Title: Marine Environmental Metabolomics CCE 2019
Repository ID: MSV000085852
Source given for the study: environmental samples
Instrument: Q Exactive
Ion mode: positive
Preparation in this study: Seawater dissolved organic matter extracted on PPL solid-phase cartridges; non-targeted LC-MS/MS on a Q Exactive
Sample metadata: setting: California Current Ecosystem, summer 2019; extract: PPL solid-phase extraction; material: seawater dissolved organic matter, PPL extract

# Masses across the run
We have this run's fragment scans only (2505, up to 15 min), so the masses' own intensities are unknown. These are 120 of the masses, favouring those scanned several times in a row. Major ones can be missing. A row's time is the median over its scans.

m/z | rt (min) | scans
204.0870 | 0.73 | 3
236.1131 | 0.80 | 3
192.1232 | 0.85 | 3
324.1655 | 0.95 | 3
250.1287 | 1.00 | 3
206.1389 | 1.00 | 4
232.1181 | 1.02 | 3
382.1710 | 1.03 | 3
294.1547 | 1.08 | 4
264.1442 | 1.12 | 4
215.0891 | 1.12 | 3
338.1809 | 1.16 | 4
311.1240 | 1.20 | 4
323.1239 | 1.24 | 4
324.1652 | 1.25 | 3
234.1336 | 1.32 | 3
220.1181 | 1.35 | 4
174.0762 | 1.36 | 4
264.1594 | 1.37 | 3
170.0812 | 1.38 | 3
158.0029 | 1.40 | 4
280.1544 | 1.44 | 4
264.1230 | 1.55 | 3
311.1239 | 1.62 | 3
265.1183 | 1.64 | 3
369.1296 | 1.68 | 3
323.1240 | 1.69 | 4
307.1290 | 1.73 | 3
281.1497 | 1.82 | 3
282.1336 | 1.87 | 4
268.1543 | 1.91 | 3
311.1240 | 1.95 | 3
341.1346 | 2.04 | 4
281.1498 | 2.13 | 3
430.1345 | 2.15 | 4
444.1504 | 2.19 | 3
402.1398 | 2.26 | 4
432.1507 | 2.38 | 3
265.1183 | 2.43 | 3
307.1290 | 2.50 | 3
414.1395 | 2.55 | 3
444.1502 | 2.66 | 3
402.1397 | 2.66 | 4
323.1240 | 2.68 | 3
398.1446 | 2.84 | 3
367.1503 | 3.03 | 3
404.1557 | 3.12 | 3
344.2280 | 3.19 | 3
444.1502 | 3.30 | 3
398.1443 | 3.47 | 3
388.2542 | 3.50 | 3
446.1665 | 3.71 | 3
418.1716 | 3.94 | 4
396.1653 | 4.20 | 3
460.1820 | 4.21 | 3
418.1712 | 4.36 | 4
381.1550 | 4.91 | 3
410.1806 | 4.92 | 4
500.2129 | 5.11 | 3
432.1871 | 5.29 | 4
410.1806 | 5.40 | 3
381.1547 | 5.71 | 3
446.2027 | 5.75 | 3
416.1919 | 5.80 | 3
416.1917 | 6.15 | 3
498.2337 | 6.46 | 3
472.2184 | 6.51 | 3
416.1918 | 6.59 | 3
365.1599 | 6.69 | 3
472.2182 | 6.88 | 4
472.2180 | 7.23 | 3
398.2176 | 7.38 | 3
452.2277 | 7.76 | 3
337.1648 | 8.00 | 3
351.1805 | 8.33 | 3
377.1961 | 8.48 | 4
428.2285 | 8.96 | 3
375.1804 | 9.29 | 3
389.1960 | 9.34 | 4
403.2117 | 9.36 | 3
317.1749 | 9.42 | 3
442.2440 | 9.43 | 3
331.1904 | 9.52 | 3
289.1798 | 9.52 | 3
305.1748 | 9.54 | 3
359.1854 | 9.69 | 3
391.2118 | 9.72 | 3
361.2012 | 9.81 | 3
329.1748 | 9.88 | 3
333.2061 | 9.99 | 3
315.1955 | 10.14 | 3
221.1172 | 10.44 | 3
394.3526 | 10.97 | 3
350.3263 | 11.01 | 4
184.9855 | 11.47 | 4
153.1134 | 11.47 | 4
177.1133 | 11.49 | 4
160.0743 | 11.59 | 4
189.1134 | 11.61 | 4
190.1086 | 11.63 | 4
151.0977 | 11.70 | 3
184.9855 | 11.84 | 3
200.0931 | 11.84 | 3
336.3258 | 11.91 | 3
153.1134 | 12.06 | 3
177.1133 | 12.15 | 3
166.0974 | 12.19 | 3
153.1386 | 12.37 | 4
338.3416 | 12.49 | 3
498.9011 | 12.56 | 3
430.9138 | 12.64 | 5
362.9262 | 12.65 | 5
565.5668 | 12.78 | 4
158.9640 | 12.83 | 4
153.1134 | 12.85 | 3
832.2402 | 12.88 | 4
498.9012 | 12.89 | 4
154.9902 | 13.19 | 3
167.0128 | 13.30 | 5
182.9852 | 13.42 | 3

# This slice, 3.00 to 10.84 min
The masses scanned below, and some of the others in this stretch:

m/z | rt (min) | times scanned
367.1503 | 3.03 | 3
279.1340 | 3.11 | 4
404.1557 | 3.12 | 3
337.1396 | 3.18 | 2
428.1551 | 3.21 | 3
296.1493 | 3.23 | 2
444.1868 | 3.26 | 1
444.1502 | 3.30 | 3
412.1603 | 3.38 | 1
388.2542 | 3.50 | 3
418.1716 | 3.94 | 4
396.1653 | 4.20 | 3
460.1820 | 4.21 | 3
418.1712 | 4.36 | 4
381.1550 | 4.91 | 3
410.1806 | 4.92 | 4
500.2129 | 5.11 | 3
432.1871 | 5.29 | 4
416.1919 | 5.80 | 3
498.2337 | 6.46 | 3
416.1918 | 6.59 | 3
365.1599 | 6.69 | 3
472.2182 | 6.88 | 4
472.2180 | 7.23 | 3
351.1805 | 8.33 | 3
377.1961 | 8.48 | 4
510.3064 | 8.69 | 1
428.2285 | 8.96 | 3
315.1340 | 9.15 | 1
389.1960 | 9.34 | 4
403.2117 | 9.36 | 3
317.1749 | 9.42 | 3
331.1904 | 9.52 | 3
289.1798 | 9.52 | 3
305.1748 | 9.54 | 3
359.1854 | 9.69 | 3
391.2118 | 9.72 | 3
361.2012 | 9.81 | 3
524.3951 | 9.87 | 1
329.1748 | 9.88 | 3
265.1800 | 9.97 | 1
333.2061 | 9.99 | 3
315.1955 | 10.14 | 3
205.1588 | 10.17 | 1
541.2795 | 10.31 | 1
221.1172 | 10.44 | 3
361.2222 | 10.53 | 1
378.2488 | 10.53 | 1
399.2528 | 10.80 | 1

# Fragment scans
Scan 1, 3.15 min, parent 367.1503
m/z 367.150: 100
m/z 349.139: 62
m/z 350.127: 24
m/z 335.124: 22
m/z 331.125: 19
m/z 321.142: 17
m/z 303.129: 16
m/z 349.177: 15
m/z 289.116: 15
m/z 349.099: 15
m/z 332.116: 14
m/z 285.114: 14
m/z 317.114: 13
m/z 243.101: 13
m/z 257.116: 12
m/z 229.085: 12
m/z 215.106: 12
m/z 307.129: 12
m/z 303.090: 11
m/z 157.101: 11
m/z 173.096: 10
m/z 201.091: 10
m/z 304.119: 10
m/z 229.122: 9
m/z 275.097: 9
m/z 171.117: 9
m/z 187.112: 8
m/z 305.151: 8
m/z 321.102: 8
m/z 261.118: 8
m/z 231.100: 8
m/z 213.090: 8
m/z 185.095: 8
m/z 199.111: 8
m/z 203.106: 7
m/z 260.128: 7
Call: The ion is C17H23N2O7+. This scan alone may not settle the call.

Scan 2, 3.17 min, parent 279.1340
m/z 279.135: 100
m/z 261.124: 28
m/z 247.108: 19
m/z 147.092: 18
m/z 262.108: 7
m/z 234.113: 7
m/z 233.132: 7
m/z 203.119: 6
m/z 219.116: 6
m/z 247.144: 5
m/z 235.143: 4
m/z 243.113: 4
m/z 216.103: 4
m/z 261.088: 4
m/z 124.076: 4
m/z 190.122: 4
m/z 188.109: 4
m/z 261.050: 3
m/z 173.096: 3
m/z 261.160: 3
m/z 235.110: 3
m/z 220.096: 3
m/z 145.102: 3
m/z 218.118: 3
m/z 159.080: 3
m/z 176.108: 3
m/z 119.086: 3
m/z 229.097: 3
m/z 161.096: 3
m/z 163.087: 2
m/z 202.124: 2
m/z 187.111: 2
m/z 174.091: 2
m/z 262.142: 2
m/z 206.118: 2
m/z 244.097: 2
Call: Likely formula C14H18N2O4 ([M+H]+, ion C14H19N2O4+). Confidence 0.77.
Assigned peaks: 119.086 C9H11+ | 124.076 C7H10NO+ | 145.102 C11H13+ | 147.092 C9H11N2+ | 159.080 C11H11O+ | 161.096 C11H13O+ | 163.087 C9H11N2O+ | 174.091 C11H12NO+ | 176.108 C11H14NO+ | 188.109 C12H14NO+ | 202.124 C13H16NO+ | 203.119 C12H15N2O+ | 206.118 C12H16NO2+ | 216.103 C13H14NO2+ | 218.118 C13H16NO2+ | 229.097 C13H13N2O2+ | 234.113 C13H16NO3+ | 243.113 C14H15N2O2+ | 244.097 C14H14NO3+ | 247.108 C13H15N2O3+ | 261.124 C14H17N2O3+ | 262.108 C14H16NO4+ | 279.135 C14H19N2O4+ (precursor)

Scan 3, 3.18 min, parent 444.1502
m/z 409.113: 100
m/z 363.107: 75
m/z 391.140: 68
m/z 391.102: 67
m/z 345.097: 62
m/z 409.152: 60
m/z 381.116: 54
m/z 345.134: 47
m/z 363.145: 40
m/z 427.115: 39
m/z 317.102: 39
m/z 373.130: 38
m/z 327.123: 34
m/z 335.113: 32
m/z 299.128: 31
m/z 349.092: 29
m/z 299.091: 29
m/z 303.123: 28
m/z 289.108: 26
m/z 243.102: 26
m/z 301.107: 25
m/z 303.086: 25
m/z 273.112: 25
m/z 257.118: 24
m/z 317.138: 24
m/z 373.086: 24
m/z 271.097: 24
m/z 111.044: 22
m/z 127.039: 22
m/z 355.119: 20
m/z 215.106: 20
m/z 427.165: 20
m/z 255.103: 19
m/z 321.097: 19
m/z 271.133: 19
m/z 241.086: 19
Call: Likely formula C19H22O11 ([M+NH4]+, ion C19H26NO11+).

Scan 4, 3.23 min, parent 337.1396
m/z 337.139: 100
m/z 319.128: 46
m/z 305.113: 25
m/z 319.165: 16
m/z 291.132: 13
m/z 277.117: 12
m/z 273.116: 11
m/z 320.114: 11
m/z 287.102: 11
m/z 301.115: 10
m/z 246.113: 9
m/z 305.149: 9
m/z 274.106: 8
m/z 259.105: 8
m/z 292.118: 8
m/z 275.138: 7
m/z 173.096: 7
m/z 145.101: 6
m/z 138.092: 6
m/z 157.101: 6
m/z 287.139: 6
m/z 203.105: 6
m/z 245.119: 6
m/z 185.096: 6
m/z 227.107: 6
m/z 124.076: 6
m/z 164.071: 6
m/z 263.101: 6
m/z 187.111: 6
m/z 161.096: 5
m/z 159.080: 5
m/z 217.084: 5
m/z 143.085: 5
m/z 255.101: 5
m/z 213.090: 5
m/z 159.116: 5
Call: Tentative composition C16H21N2O6+. This scan alone may not settle the call.

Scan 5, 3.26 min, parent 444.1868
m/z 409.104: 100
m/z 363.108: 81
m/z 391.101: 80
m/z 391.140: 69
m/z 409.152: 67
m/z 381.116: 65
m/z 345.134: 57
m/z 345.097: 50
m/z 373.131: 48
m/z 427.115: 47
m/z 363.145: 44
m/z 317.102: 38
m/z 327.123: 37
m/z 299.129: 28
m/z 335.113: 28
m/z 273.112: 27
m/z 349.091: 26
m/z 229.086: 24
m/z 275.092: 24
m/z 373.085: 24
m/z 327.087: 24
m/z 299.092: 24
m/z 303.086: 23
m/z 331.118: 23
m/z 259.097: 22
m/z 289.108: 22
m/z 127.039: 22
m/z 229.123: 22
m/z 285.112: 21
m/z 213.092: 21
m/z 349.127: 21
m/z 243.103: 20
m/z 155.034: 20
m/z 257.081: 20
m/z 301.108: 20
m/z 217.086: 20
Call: Likely formula C20H26O10 ([M+NH4]+, ion C20H30NO10+). Confidence 0.93.
Assigned peaks: 127.039 C6H7O3+ | 155.034 C7H7O4+ | 213.092 C14H13O2+ | 217.086 C13H13O3+ | 229.086 C14H13O3+ | 229.123 C15H17O2+ | 243.103 C15H15O3+ | 285.112 C17H17O4+ | 299.092 C17H15O5+ | 299.129 C18H19O4+ | 301.108 C17H17O5+ | 317.102 C17H17O6+ | 327.087 C18H15O6+ | 327.123 C19H19O5+ | 331.118 C18H19O6+ | 335.113 C17H19O7+ | 345.134 C19H21O6+ | 363.108 C18H19O8+ | 363.145 C19H23O7+ | 373.131 C20H21O7+ | 391.140 C20H23O8+ | 409.152 C20H25O9+

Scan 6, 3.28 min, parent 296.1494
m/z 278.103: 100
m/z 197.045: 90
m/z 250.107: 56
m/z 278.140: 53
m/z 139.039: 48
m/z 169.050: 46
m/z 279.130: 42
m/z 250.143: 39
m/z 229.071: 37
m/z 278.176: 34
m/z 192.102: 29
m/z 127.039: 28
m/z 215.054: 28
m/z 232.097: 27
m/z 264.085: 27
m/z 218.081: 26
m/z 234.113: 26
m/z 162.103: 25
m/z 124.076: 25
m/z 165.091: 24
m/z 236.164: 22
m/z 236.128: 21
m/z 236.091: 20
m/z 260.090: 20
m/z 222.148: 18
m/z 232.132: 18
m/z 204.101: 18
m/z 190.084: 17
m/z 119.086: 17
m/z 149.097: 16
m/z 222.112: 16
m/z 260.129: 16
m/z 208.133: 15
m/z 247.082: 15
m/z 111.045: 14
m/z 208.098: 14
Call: Tentative composition C15H22NO5+. Confidence 0.84.
Assigned peaks: 111.045 C6H7O2+ | 119.086 C9H11+ | 124.076 C7H10NO+ | 127.039 C6H7O3+ | 139.039 C7H7O3+ | 149.097 C10H13O+ | 165.091 C10H13O2+ | 169.050 C8H9O4+ | 197.045 C9H9O5+ | 208.098 C11H14NO3+ | 208.133 C12H18NO2+ | 234.113 C13H16NO3+ | 236.128 C13H18NO3+ | 260.129 C15H18NO3+ | 278.140 C15H20NO4+

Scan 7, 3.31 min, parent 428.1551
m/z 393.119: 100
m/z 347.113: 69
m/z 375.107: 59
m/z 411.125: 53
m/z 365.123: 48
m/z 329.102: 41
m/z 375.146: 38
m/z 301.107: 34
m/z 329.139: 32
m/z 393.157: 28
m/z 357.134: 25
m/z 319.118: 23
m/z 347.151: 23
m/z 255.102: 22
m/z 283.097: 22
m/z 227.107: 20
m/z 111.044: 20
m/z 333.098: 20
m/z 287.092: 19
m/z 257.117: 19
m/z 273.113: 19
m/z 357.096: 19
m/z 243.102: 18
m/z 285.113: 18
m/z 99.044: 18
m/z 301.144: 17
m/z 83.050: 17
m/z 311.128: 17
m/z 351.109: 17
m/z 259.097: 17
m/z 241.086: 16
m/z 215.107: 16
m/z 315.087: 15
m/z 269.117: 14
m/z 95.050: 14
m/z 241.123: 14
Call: Likely formula C19H22O10 ([M+NH4]+, ion C19H26NO10+). Confidence 0.89.
Assigned peaks: 83.050 C5H7O+ | 95.050 C6H7O+ | 99.044 C5H7O2+ | 111.044 C6H7O2+ | 215.107 C14H15O2+ | 227.107 C15H15O2+ | 241.123 C16H17O2+ | 243.102 C15H15O3+ | 255.102 C16H15O3+ | 257.117 C16H17O3+ | 259.097 C15H15O4+ | 273.113 C16H17O4+ | 283.097 C17H15O4+ | 285.113 C17H17O4+ | 287.092 C16H15O5+ | 301.107 C17H17O5+ | 301.144 C18H21O4+ | 315.087 C17H15O6+ | 319.118 C17H19O6+ | 329.102 C18H17O6+ | 333.098 C17H17O7+ | 347.113 C18H19O7+ | 351.109 C17H19O8+ | 365.123 C18H21O8+ | 375.107 C19H19O8+ | 393.119 C19H21O9+

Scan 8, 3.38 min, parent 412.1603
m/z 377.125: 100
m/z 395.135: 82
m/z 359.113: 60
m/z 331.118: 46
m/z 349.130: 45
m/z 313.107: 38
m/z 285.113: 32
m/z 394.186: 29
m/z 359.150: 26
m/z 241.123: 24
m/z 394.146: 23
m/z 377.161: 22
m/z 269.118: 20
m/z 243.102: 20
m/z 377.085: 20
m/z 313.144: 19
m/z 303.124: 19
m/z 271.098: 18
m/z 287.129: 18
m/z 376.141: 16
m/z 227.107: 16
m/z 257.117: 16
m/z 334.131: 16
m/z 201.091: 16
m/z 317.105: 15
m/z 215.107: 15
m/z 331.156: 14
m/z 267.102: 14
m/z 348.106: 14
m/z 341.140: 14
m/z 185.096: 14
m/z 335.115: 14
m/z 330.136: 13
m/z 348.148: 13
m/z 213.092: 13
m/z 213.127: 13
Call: Likely formula C19H22O9 ([M+NH4]+, ion C19H26NO9+). Confidence 0.87.
Assigned peaks: 201.091 C13H13O2+ | 213.092 C14H13O2+ | 215.107 C14H15O2+ | 227.107 C15H15O2+ | 241.123 C16H17O2+ | 243.102 C15H15O3+ | 257.117 C16H17O3+ | 267.102 C17H15O3+ | 269.118 C17H17O3+ | 271.098 C16H15O4+ | 285.113 C17H17O4+ | 287.129 C17H19O4+ | 303.124 C17H19O5+ | 313.107 C18H17O5+ | 317.105 C17H17O6+ | 330.136 C18H20NO5+ | 331.118 C18H19O6+ | 334.131 C17H20NO6+ | 335.115 C17H19O7+ | 349.130 C18H21O7+ | 359.113 C19H19O7+ | 376.141 C19H22NO7+ | 377.125 C19H21O8+ | 395.135 C19H23O9+

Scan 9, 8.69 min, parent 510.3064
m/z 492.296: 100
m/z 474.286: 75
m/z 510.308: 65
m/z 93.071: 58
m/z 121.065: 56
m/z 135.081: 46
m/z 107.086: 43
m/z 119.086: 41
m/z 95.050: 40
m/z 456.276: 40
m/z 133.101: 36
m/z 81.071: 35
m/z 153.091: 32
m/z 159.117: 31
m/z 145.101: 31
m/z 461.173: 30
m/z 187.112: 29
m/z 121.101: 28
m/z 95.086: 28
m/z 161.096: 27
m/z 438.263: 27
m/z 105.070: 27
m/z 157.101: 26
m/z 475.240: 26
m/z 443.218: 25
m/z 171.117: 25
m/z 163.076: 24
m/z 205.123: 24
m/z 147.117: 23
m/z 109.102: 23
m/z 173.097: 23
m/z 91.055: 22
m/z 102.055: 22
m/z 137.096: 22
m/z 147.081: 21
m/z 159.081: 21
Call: The ion is C27H44NO8+. Confidence 1.00.
Assigned peaks: 81.071 C6H9+ | 91.055 C7H7+ | 93.071 C7H9+ | 95.050 C6H7O+ | 95.086 C7H11+ | 102.055 C4H8NO2+ | 105.070 C8H9+ | 107.086 C8H11+ | 109.102 C8H13+ | 119.086 C9H11+ | 121.065 C8H9O+ | 121.101 C9H13+ | 133.101 C10H13+ | 135.081 C9H11O+ | 137.096 C9H13O+ | 145.101 C11H13+ | 147.081 C10H11O+ | 147.117 C11H15+ | 153.091 C9H13O2+ | 157.101 C12H13+ | 159.081 C11H11O+ | 159.117 C12H15+ | 161.096 C11H13O+ | 163.076 C10H11O2+ | 187.112 C13H15O+ | 205.123 C13H17O2+ | 438.263 C24H38O7+• | 456.276 C27H38NO5+ | 474.286 C27H40NO6+ | 492.296 C27H42NO7+ | 510.308 C27H44NO8+ (precursor)

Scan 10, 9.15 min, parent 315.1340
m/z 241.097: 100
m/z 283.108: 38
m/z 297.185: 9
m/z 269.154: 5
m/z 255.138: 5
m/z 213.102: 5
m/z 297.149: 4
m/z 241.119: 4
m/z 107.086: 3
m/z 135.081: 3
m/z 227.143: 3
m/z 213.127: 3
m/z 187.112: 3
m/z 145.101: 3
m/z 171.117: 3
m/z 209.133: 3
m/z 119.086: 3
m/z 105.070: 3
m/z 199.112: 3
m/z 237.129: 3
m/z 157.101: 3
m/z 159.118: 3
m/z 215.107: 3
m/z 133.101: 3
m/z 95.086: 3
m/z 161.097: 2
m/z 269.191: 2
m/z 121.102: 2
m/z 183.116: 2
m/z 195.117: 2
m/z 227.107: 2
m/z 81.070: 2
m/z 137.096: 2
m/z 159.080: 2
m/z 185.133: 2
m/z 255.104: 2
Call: Likely formula C17H18N2O4 ([M+H]+, ion C17H19N2O4+). Confidence 0.91.
Assigned peaks: 213.102 C13H13N2O+ | 241.097 C14H13N2O2+ | 283.108 C16H15N2O3+

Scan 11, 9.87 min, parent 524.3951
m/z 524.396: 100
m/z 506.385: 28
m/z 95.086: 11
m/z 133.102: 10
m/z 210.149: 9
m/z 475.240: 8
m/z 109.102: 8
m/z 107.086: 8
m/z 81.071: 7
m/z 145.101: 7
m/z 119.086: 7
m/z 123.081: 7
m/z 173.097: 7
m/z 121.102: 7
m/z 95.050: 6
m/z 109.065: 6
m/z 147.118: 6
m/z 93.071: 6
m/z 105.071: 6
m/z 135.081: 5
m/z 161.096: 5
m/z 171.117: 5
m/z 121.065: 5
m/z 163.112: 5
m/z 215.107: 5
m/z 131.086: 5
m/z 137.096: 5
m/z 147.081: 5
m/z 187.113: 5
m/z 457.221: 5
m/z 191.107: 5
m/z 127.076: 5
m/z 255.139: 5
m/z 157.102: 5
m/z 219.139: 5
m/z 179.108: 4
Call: Tentative composition C30H54NO6+. Confidence 0.84.
Assigned peaks: 81.071 C6H9+ | 93.071 C7H9+ | 95.050 C6H7O+ | 95.086 C7H11+ | 105.071 C8H9+ | 107.086 C8H11+ | 109.065 C7H9O+ | 109.102 C8H13+ | 119.086 C9H11+ | 121.065 C8H9O+ | 121.102 C9H13+ | 123.081 C8H11O+ | 127.076 C7H11O2+ | 131.086 C10H11+ | 133.102 C10H13+ | 135.081 C9H11O+ | 137.096 C9H13O+ | 145.101 C11H13+ | 147.081 C10H11O+ | 147.118 C11H15+ | 157.102 C12H13+ | 161.096 C11H13O+ | 163.112 C11H15O+ | 171.117 C13H15+ | 179.108 C11H15O2+ | 187.113 C13H15O+ | 191.107 C12H15O2+ | 210.149 C12H20NO2+ | 215.107 C14H15O2+ | 219.139 C14H19O2+ | 255.139 C17H19O2+ | 506.385 C30H52NO5+ | 524.396 C30H54NO6+ (precursor)

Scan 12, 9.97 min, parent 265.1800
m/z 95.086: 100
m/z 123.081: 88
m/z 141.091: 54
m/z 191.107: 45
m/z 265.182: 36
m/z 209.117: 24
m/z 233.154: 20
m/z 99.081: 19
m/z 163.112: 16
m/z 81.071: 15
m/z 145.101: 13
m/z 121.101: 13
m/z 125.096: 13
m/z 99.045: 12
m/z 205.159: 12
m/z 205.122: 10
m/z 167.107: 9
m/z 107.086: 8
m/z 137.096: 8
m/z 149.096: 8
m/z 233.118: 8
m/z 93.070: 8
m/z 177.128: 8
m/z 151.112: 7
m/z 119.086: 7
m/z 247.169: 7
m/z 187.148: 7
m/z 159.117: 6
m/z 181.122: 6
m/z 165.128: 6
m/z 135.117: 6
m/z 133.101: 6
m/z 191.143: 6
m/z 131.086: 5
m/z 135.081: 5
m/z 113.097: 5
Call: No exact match. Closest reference: Isopetasol, CC(C)=C1CC2(C)C(=CC1=O)CCC(O)C2C ([M+H]+ 235.1693), shifted by +30.0106 (+CH2O). Likely C16H24O3, observed as [M+H]+. Treat the relationship as a lead only.
Assigned peaks: 81.071 C6H9+ | 93.070 C7H9+ | 95.086 C7H11+ | 99.081 C6H11O+ | 107.086 C8H11+ | 113.097 C7H13O+ | 119.086 C9H11+ | 121.101 C9H13+ | 123.081 C8H11O+ | 125.096 C8H13O+ | 131.086 C10H11+ | 133.101 C10H13+ | 135.081 C9H11O+ | 135.117 C10H15+ | 137.096 C9H13O+ | 141.091 C8H13O2+ | 145.101 C11H13+ | 149.096 C10H13O+ | 151.112 C10H15O+ | 159.117 C12H15+ | 163.112 C11H15O+ | 165.128 C11H17O+ | 167.107 C10H15O2+ | 177.128 C12H17O+ | 191.107 C12H15O2+ | 191.143 C13H19O+ | 205.159 C14H21O+ | 247.169 C16H23O2+ | 265.182 C16H25O3+ (precursor)

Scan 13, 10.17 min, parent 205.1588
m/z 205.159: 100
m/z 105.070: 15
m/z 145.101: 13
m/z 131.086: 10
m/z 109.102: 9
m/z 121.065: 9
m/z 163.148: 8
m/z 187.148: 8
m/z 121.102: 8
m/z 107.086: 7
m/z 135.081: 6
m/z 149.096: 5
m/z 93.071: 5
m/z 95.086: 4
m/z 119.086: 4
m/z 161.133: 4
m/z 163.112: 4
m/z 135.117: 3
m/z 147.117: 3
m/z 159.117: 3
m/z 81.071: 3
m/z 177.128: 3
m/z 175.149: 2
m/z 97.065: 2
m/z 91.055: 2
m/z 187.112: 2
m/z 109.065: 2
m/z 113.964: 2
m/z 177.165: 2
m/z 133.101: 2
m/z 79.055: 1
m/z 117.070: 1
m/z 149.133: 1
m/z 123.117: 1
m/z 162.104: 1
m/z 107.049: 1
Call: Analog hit: 5-hydroxyculmorin | CC1(C)C(O)CCC2(C)C3C(O)CC2(C)C(O)C31 | [M+H-2H2O]+ | delta -14.0157 | -CH2. That gives C14H21O+. The link is tentative.
Assigned peaks: 79.055 C6H7+ | 81.071 C6H9+ | 91.055 C7H7+ | 93.071 C7H9+ | 95.086 C7H11+ | 97.065 C6H9O+ | 105.070 C8H9+ | 107.049 C7H7O+ | 107.086 C8H11+ | 109.065 C7H9O+ | 109.102 C8H13+ | 117.070 C9H9+ | 119.086 C9H11+ | 121.065 C8H9O+ | 121.102 C9H13+ | 123.117 C9H15+ | 131.086 C10H11+ | 133.101 C10H13+ | 135.081 C9H11O+ | 135.117 C10H15+ | 145.101 C11H13+ | 147.117 C11H15+ | 149.096 C10H13O+ | 149.133 C11H17+ | 159.117 C12H15+ | 161.133 C12H17+ | 163.112 C11H15O+ | 163.148 C12H19+ | 175.149 C13H19+ | 177.128 C12H17O+ | 177.165 C13H21+ | 187.148 C14H19+ | 205.159 C14H21O+ (precursor)

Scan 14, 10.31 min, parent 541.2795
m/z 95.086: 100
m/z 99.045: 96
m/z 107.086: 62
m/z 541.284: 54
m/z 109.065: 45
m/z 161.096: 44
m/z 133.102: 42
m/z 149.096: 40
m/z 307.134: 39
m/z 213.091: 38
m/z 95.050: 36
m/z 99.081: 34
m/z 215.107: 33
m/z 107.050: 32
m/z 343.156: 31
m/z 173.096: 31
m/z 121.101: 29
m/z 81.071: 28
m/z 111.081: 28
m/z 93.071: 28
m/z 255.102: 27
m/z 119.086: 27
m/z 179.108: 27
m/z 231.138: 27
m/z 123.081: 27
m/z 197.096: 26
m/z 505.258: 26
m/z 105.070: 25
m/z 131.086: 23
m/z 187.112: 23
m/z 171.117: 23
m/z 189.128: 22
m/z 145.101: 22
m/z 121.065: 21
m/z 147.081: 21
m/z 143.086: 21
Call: The ion is C31H41O8+. Confidence 0.99.
Assigned peaks: 81.071 C6H9+ | 93.071 C7H9+ | 95.050 C6H7O+ | 95.086 C7H11+ | 99.045 C5H7O2+ | 99.081 C6H11O+ | 105.070 C8H9+ | 107.050 C7H7O+ | 107.086 C8H11+ | 109.065 C7H9O+ | 111.081 C7H11O+ | 119.086 C9H11+ | 121.065 C8H9O+ | 121.101 C9H13+ | 123.081 C8H11O+ | 131.086 C10H11+ | 133.102 C10H13+ | 143.086 C11H11+ | 145.101 C11H13+ | 147.081 C10H11O+ | 149.096 C10H13O+ | 161.096 C11H13O+ | 171.117 C13H15+ | 179.108 C11H15O2+ | 187.112 C13H15O+ | 189.128 C13H17O+ | 197.096 C14H13O+ | 213.091 C14H13O2+ | 215.107 C14H15O2+ | 231.138 C15H19O2+ | 255.102 C16H15O3+ | 307.134 C20H19O3+ | 343.156 C20H23O5+ | 541.284 C31H41O8+ (precursor)

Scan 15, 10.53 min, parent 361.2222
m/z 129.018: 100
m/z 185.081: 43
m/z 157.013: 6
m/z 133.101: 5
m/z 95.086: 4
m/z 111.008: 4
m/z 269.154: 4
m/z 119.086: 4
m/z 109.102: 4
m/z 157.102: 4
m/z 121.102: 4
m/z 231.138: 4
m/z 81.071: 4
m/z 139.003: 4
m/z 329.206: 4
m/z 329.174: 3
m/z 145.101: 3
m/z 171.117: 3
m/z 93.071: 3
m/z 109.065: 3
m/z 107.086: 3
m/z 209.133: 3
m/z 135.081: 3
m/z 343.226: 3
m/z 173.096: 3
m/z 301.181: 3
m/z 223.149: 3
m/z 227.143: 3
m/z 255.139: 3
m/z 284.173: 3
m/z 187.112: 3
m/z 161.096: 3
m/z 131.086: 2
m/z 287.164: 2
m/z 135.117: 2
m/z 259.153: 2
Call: [M+H]+ of C18H32O7: Tributyl citrate, CCCCOC(=O)CC(O)(CC(=O)OCCCC)C(=O)OCCCC, or an isomer much like it. Confidence 0.96. Likely class: Carboxylic acids and derivatives.
Possible structures for C18H32O7 [M+H]+ (probability): Tributyl citrate, CCCCOC(=O)CC(O)(CC(=O)OCCCC)C(=O)OCCCC: 0.28 | tris(2-methylpropyl) 2-hydroxypropane-1,2,3-tricarboxylate, CC(C)COC(=O)CC(O)(CC(=O)OCC(C)C)C(=O)OCC(C)C: 0.04 | not listed: 0.68
Assigned peaks: 95.086 C7H11+ | 111.008 C5H3O3+ | 119.086 C9H11+ | 129.018 C5H5O4+ | 133.101 C10H13+ | 157.013 C6H5O5+ | 185.081 C9H13O4+

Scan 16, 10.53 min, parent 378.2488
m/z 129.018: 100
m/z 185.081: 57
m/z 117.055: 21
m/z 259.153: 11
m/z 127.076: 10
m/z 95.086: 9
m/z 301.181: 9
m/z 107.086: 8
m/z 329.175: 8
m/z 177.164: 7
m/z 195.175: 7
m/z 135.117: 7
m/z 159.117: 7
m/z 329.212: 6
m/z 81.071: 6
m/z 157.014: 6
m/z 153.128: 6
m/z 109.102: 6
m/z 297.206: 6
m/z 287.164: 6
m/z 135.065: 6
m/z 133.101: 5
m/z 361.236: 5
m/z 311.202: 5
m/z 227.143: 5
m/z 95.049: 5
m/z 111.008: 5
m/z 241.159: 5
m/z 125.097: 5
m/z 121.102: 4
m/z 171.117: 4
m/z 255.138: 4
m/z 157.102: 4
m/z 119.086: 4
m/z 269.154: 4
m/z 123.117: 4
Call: Appears at about the same time as scan 15, and together they fit one molecule, C18H32O7, as [M+H]+ there and [M+NH4]+ here. [M+NH4]+ of C18H32O7: Tributyl citrate, CCCCOC(=O)CC(O)(CC(=O)OCCCC)C(=O)OCCCC, or an isomer much like it. Confidence 0.93. Likely class: Carboxylic acids and derivatives.
Possible structures for C18H32O7 [M+NH4]+ (probability): Tributyl citrate, CCCCOC(=O)CC(O)(CC(=O)OCCCC)C(=O)OCCCC: 0.45 | 2-(2-dodecoxy-2-oxoethyl)-2-hydroxybutanedioic acid, CCCCCCCCCCCCOC(=O)CC(O)(CC(=O)O)C(=O)O: 0.27 | CC(C)CCCCCCCCCOC(=O)CC(O)(CC(=O)O)C(=O)O: 0.05 | tris(2-methylpropyl) 2-hydroxypropane-1,2,3-tricarboxylate, CC(C)COC(=O)CC(O)(CC(=O)OCC(C)C)C(=O)OCC(C)C: 0.04 | CCC(CC)(CC)CCCCCOC(=O)CC(O)(CC(=O)O)C(=O)O: 0.03 | not listed: 0.16
Assigned peaks: 81.071 C6H9+ | 95.049 C6H7O+ | 95.086 C7H11+ | 107.086 C8H11+ | 109.102 C8H13+ | 111.008 C5H3O3+ | 117.055 C5H9O3+ | 119.086 C9H11+ | 121.102 C9H13+ | 123.117 C9H15+ | 125.097 C8H13O+ | 127.076 C7H11O2+ | 129.018 C5H5O4+ | 133.101 C10H13+ | 135.065 C5H11O4+ | 135.117 C10H15+ | 153.128 C10H17O+ | 157.014 C6H5O5+ | 157.102 C12H13+ | 159.117 C12H15+ | 171.117 C13H15+ | 177.164 C13H21+ | 185.081 C9H13O4+ | 195.175 C13H23O+ | 297.206 C17H29O4+

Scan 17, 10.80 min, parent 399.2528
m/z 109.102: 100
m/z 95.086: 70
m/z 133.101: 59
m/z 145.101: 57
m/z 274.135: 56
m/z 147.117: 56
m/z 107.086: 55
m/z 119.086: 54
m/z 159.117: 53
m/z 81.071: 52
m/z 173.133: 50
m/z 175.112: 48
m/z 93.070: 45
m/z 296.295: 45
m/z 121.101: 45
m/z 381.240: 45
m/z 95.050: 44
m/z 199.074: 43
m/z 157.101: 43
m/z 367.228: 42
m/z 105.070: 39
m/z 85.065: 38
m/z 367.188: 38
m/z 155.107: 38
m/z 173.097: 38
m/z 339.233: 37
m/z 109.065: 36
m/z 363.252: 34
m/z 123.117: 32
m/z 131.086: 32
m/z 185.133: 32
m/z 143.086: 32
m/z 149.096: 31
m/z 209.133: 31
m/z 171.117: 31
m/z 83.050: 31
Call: The ion is C25H35O4+. Confidence 0.99.
Assigned peaks: 81.071 C6H9+ | 83.050 C5H7O+ | 85.065 C5H9O+ | 93.070 C7H9+ | 95.050 C6H7O+ | 95.086 C7H11+ | 105.070 C8H9+ | 107.086 C8H11+ | 109.065 C7H9O+ | 109.102 C8H13+ | 119.086 C9H11+ | 121.101 C9H13+ | 123.117 C9H15+ | 131.086 C10H11+ | 133.101 C10H13+ | 143.086 C11H11+ | 145.101 C11H13+ | 147.117 C11H15+ | 149.096 C10H13O+ | 155.107 C9H15O2+ | 157.101 C12H13+ | 159.117 C12H15+ | 171.117 C13H15+ | 173.133 C13H17+ | 175.112 C12H15O+ | 185.133 C14H17+ | 209.133 C16H17+ | 339.233 C23H31O2+ | 367.228 C24H31O3+

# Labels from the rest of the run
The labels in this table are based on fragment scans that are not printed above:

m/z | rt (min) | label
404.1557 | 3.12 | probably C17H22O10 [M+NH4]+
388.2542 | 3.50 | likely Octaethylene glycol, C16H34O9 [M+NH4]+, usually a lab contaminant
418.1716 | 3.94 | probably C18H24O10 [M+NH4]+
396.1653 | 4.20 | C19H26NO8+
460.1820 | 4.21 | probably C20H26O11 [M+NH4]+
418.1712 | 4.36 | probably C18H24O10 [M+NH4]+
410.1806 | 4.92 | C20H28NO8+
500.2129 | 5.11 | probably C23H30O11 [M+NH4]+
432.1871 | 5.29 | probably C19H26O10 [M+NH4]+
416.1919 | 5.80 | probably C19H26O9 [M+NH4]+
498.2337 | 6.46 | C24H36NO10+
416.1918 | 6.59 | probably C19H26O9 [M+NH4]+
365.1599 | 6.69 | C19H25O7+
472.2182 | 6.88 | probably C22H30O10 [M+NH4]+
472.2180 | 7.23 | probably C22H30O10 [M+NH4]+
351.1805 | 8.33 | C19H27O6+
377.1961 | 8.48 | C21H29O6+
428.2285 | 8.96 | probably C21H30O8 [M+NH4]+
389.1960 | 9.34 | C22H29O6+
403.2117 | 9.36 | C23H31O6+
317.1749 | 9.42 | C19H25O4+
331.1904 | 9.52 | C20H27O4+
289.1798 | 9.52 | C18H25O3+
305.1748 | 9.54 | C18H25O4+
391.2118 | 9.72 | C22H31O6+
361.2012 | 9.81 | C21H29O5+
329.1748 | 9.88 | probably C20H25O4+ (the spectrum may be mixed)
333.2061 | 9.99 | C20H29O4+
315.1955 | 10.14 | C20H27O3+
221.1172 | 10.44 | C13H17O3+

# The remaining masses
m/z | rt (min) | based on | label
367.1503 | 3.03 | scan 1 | probably C17H23N2O7+
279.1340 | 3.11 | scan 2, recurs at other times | probably C14H18N2O4 [M+H]+ (perhaps background, or a peak's tail)
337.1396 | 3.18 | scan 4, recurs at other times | tentatively C16H21N2O6+ (perhaps background, or a peak's tail)
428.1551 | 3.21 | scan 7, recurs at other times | probably C19H22O10 [M+NH4]+ (perhaps background, or a peak's tail)
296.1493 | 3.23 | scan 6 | tentatively C15H22NO5+
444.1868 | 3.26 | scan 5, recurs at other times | probably C20H26O10 [M+NH4]+ (perhaps background, or a peak's tail)
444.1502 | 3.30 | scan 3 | probably C19H22O11 [M+NH4]+
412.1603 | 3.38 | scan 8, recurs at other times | probably C19H22O9 [M+NH4]+ (perhaps background, or a peak's tail)
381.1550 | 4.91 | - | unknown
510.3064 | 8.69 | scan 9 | C27H44NO8+
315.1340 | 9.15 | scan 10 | probably C17H18N2O4 [M+H]+
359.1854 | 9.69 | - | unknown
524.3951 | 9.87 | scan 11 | tentatively C30H54NO6+
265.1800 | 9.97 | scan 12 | probably C16H24O3 [M+H]+
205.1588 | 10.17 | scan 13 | C14H21O+
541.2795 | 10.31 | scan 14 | C31H41O8+
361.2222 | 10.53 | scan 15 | Tributyl citrate or an isomer, C18H32O7 [M+H]+, usually a lab contaminant
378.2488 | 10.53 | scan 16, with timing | probably [M+NH4]+ of the molecule that gives 361.2222 (Tributyl citrate or an isomer), usually a lab contaminant
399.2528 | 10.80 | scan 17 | C25H35O4+

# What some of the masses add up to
- At 10.53 min, 2 masses probably come from one molecule, Tributyl citrate or an isomer (C18H32O7), usually a lab contaminant: 361.2222 [M+H]+ and 378.2488 [M+NH4]+.